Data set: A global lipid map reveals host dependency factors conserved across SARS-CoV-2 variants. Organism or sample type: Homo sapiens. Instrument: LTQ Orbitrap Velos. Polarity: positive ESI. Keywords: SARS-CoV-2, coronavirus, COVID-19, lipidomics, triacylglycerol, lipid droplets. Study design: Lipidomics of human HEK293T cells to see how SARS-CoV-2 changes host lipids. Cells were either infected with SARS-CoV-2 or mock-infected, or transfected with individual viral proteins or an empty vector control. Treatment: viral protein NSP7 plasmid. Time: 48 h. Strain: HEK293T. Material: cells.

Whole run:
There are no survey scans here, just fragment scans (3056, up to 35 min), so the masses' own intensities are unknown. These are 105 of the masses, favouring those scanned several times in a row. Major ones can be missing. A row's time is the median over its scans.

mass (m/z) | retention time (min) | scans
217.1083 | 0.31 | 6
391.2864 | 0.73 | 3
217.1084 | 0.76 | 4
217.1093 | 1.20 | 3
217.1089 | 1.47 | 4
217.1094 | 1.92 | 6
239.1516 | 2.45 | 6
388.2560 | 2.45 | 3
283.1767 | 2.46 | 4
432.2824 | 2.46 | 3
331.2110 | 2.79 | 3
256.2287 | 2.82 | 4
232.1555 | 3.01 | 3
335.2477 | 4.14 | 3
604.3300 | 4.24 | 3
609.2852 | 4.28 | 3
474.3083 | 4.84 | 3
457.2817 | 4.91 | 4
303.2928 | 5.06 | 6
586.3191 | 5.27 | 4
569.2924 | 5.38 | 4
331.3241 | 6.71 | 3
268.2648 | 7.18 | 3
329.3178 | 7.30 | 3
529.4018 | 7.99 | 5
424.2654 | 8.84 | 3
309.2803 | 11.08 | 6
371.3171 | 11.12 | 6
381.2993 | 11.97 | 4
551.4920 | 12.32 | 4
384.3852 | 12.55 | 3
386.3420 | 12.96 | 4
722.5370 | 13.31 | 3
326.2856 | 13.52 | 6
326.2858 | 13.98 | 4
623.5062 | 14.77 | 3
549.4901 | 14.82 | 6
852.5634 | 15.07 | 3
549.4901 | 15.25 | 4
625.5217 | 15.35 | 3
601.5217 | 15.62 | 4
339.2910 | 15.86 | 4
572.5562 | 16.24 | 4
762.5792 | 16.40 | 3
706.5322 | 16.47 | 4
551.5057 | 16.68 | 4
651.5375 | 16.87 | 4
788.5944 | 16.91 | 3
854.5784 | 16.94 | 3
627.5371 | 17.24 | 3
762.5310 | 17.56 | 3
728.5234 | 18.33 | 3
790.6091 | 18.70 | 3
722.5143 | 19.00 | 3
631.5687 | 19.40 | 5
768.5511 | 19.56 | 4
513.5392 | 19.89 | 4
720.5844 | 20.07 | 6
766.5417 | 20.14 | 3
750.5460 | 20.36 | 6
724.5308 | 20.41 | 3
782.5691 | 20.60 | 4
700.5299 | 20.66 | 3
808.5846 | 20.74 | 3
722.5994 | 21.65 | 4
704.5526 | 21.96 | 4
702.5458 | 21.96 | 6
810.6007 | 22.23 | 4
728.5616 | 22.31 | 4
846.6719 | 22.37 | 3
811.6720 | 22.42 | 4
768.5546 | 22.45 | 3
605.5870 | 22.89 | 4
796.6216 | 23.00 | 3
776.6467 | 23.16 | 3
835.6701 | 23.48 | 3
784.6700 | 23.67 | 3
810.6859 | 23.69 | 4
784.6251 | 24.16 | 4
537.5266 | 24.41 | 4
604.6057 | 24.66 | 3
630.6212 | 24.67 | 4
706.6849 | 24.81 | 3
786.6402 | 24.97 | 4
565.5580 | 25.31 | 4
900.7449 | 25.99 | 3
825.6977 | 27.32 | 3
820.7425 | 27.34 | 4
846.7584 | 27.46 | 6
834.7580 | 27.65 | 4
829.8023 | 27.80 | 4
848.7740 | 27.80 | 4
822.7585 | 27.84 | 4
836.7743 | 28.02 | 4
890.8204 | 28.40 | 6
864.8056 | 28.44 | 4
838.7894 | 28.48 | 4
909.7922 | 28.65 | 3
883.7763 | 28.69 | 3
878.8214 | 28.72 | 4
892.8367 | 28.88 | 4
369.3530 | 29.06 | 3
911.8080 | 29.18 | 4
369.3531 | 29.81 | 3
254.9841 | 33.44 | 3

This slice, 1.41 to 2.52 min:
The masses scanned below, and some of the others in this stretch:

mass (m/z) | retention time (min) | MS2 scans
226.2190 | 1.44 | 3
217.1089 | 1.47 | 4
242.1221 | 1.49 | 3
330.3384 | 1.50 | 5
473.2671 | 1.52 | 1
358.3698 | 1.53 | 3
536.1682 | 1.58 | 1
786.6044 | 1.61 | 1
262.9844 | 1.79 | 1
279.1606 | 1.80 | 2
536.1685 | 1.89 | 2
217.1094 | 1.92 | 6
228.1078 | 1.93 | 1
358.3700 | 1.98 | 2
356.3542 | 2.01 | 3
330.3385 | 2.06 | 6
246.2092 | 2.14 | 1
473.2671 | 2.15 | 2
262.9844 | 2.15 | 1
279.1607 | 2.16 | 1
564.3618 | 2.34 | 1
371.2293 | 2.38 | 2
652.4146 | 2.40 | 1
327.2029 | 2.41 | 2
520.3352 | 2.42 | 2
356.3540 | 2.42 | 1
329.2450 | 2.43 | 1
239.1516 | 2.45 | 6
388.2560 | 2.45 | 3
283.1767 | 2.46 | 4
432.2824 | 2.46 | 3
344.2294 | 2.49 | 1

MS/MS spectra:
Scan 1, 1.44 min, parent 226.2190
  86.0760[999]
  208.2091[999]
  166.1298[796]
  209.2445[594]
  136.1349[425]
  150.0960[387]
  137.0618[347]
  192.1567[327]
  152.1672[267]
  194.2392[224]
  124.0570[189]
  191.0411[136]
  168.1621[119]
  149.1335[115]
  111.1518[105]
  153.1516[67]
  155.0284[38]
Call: Losses from the precursor: H2O to 208.2091.

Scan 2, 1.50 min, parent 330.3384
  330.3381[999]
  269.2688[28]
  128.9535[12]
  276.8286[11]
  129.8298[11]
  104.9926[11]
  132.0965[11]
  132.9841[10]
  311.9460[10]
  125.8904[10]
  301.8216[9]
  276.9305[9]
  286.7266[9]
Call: Ion formula C20H44NO2+; adduct and structure open. This scan alone may not settle the call.

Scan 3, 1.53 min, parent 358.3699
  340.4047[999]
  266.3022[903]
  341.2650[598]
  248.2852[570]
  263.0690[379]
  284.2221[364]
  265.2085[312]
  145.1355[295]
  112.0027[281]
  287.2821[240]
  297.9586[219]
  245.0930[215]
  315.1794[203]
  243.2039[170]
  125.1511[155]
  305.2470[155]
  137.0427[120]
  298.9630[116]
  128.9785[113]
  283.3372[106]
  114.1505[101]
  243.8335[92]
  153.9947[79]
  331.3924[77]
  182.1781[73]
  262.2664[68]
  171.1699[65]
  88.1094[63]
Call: Tentative composition C22H48NO2+. Some main peaks are unassigned, so the spectrum may be mixed.

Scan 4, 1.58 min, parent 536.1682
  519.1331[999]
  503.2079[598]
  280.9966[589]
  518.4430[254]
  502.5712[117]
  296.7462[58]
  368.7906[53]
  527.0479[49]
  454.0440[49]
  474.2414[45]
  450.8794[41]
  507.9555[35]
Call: Likely siloxane background ion. This scan alone may not settle the call. (p = 0.93)

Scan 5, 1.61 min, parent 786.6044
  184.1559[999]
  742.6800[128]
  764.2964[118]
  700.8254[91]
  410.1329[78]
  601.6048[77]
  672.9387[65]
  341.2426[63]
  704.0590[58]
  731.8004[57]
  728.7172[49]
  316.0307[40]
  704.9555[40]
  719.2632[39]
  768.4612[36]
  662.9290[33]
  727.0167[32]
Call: Tentative composition C44H85NO8P+. Some main peaks are unassigned, so the spectrum may be mixed.

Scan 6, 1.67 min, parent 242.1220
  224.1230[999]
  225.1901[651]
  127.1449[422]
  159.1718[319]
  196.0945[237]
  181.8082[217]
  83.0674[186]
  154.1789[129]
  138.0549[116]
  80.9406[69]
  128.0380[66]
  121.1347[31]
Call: Tentative composition C12H20NO2S+. This scan alone may not settle the call. Some main peaks are unassigned, so the spectrum may be mixed.

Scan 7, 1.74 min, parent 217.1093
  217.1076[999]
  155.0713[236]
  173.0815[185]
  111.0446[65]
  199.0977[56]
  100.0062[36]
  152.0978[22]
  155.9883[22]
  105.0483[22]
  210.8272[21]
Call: Losses from the precursor: H2O to 199.0977. Fragments with one fitting formula: 155.0713 C8H11O3+, 111.0446 C6H7O2+.

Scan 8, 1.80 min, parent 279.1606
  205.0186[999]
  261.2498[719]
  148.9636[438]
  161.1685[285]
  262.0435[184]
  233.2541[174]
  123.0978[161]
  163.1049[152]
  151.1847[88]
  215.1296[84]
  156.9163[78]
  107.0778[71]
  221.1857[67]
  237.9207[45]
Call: Tentative composition C16H23O4+. This scan alone may not settle the call. Some main peaks are unassigned, so the spectrum may be mixed.

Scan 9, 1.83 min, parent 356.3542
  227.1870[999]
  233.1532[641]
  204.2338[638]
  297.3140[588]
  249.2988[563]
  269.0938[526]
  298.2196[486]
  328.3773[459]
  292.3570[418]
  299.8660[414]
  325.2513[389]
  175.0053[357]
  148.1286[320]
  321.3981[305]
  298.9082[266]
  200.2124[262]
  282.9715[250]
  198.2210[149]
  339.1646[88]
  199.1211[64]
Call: Tentative composition C22H46NO2+. Some main peaks are unassigned, so the spectrum may be mixed.

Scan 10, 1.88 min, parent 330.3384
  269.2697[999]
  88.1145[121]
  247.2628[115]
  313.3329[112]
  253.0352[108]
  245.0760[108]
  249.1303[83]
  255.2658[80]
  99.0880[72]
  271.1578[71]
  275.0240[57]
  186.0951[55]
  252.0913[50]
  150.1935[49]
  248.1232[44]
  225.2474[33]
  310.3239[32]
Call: Tentative composition C20H44NO2+. This scan alone may not settle the call.

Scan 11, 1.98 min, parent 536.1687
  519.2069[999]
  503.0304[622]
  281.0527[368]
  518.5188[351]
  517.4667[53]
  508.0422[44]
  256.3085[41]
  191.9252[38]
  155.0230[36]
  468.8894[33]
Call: Likely siloxane background ion. This scan alone may not settle the call. (p = 0.92)

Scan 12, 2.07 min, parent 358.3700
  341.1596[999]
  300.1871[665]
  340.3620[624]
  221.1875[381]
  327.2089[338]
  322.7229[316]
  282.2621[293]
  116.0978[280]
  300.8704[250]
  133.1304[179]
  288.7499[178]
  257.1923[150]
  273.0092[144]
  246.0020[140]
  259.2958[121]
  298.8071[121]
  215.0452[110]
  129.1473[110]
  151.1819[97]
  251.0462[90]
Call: Tentative composition C22H48NO2+. This scan alone may not settle the call. Some main peaks are unassigned, so the spectrum may be mixed.

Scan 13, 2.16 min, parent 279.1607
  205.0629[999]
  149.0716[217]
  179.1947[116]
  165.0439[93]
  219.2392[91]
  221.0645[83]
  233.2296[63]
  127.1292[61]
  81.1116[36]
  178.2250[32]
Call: Tentative composition C16H23O4+. This scan alone may not settle the call. Some main peaks are unassigned, so the spectrum may be mixed.

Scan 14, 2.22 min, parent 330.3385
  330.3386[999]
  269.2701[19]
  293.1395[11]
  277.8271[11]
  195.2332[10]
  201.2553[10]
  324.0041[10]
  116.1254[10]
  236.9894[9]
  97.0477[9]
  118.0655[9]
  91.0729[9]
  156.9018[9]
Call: Ion formula C20H44NO2+; adduct and structure open. This scan alone may not settle the call.

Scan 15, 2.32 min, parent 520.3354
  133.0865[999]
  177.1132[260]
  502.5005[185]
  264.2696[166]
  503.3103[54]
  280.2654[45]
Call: Likely undecaethylene glycol, OCCOCCOCCOCCOCCOCCOCCOCCOCCOCCOCCO (C22H46O12, [M+NH4]+). (p = 0.78). Likely class: Organooxygen compounds.
Annotated peaks:
- 503.3103 C22H47O12+ loss of NH3
- 280.2654 C18H34NO+
- 264.2696 C18H34N+
- 177.1132 C8H17O4+
- 133.0865 C6H13O3+
Structure candidates for C22H46O12 [M+NH4]+, most likely first:
- undecaethylene glycol, OCCOCCOCCOCCOCCOCCOCCOCCOCCOCCOCCO, p=78%
- none of these, p=22%

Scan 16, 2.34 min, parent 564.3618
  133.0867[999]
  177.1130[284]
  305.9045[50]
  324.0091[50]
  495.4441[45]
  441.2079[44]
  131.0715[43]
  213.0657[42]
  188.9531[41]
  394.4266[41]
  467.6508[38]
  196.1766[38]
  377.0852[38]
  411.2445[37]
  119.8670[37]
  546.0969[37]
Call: Likely dodecaethylene glycol, OCCOCCOCCOCCOCCOCCOCCOCCOCCOCCOCCOCCO (C24H50O13, [M+NH4]+). This scan alone may not settle the call. (p = 0.72).
Annotated peaks:
- 177.1130 C8H17O4+
- 133.0867 C6H13O3+
- 131.0715 C6H11O3+
Structure candidates for C24H50O13 [M+NH4]+, most likely first:
- dodecaethylene glycol, OCCOCCOCCOCCOCCOCCOCCOCCOCCOCCOCCOCCO, p=72%
- OCCOCCOCCOCCOCCOCCCCOCCOCCOCCOCCOCCOO, p=3%
- none of these, p=25%

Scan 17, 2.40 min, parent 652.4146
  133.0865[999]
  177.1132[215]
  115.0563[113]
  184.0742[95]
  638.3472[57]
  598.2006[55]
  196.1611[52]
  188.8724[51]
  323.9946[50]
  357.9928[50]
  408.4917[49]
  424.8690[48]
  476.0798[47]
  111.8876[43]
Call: Likely HO-PEG14-OH, OCCOCCOCCOCCOCCOCCOCCOCCOCCOCCOCCOCCOCCOCCO (C28H58O15, [M+NH4]+). This scan alone may not settle the call. (p = 0.72).
Annotated peaks:
- 177.1132 C8H17O4+
- 133.0865 C6H13O3+
Structure candidates for C28H58O15 [M+NH4]+, most likely first:
- HO-PEG14-OH, OCCOCCOCCOCCOCCOCCOCCOCCOCCOCCOCCOCCOCCOCCO, p=72%
- none of these, p=28%

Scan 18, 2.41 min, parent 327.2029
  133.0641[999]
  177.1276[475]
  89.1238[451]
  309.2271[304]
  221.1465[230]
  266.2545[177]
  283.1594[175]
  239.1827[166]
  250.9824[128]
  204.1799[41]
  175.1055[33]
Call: Ion formula C14H31O8+; adduct and structure open. This scan alone may not settle the call. Some main peaks are unassigned, so the spectrum may be mixed.

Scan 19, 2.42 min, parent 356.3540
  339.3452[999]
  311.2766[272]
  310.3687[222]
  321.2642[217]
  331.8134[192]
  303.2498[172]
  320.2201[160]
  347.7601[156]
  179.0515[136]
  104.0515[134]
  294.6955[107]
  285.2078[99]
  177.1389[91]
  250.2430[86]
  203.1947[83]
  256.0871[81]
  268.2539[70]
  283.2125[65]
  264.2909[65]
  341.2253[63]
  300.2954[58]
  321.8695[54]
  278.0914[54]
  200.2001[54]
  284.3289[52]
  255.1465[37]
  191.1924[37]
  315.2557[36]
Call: Tentative composition C22H46NO2+. Some main peaks are unassigned, so the spectrum may be mixed.

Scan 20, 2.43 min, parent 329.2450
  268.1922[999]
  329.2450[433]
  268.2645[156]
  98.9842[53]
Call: Formula candidates: C17H33N2O4+ 0.55. Top candidate: [M+H]+ of C17H32N2O4.

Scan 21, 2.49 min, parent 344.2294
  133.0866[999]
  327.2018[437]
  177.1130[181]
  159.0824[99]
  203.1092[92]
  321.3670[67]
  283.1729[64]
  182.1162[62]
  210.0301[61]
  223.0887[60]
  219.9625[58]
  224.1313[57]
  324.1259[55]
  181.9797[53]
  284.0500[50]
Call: Likely heptaethylene glycol, OCCOCCOCCOCCOCCOCCOCCO (C14H30O8, [M+NH4]+). This scan alone may not settle the call. (p = 0.90).
Annotated peaks:
- 177.1130 C8H17O4+
- 133.0866 C6H13O3+
Structure candidates for C14H30O8 [M+NH4]+, most likely first:
- heptaethylene glycol, OCCOCCOCCOCCOCCOCCOCCO, p=90%
- none of these, p=10%

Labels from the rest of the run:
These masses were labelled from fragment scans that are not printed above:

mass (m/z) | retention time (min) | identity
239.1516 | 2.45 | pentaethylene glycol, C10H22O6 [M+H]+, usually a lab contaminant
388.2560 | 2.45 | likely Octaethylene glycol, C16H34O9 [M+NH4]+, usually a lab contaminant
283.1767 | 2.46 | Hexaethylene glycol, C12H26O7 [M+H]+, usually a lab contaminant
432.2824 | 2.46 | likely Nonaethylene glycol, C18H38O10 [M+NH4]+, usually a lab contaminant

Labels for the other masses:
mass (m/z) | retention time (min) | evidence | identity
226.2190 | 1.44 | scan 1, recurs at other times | unassigned (perhaps background, or a peak's tail)
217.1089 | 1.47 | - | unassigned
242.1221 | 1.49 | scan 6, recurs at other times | tentatively C12H20NO2S+ (the spectrum may be mixed) (perhaps background, or a peak's tail)
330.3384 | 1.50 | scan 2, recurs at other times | probably C20H44NO2+ (perhaps background, or a peak's tail)
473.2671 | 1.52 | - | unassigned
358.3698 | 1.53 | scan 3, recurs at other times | tentatively C22H48NO2+ (the spectrum may be mixed) (perhaps background, or a peak's tail)
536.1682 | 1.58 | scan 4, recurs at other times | probably a siloxane background ion (perhaps background, or a peak's tail)
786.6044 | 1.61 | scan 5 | tentatively C44H85NO8P+ (the spectrum may be mixed)
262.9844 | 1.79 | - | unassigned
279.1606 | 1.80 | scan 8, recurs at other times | tentatively C16H23O4+ (the spectrum may be mixed) (perhaps background, or a peak's tail)
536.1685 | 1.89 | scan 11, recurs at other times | probably a siloxane background ion (perhaps background, or a peak's tail)
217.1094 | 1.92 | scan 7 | unassigned
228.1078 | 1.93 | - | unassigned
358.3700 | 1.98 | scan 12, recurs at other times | tentatively C22H48NO2+ (the spectrum may be mixed) (perhaps background, or a peak's tail)
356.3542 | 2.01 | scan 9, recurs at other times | tentatively C22H46NO2+ (the spectrum may be mixed) (perhaps background, or a peak's tail)
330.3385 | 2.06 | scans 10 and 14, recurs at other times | tentatively C20H44NO2+ (perhaps background, or a peak's tail)
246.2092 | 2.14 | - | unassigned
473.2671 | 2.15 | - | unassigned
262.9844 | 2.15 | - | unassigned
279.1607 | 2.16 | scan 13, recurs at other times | tentatively C16H23O4+ (the spectrum may be mixed) (perhaps background, or a peak's tail)
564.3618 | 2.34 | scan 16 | likely dodecaethylene glycol, C24H50O13 [M+NH4]+, usually a lab contaminant
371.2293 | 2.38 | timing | probably [M+H]+ of the molecule that gives 388.2560 (likely Octaethylene glycol), usually a lab contaminant
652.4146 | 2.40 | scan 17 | likely HO-PEG14-OH, C28H58O15 [M+NH4]+, usually a lab contaminant
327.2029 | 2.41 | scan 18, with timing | probably [M+H]+ of the molecule that gives 344.2294 (likely heptaethylene glycol), usually a lab contaminant
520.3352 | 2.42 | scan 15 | likely undecaethylene glycol, C22H46O12 [M+NH4]+, usually a lab contaminant
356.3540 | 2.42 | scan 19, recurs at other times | tentatively C22H46NO2+ (the spectrum may be mixed) (perhaps background, or a peak's tail)
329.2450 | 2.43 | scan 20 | unassigned
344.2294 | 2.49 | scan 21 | likely heptaethylene glycol, C14H30O8 [M+NH4]+, usually a lab contaminant

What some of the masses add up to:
- At 2.45 min, 2 masses probably come from one molecule, likely Octaethylene glycol (C16H34O9), usually a lab contaminant: 388.2560 [M+NH4]+ and 371.2293 [M+H]+.
- At 2.49 min, 2 masses probably come from one molecule, likely heptaethylene glycol (C14H30O8), usually a lab contaminant: 344.2294 [M+NH4]+ and 327.2029 [M+H]+.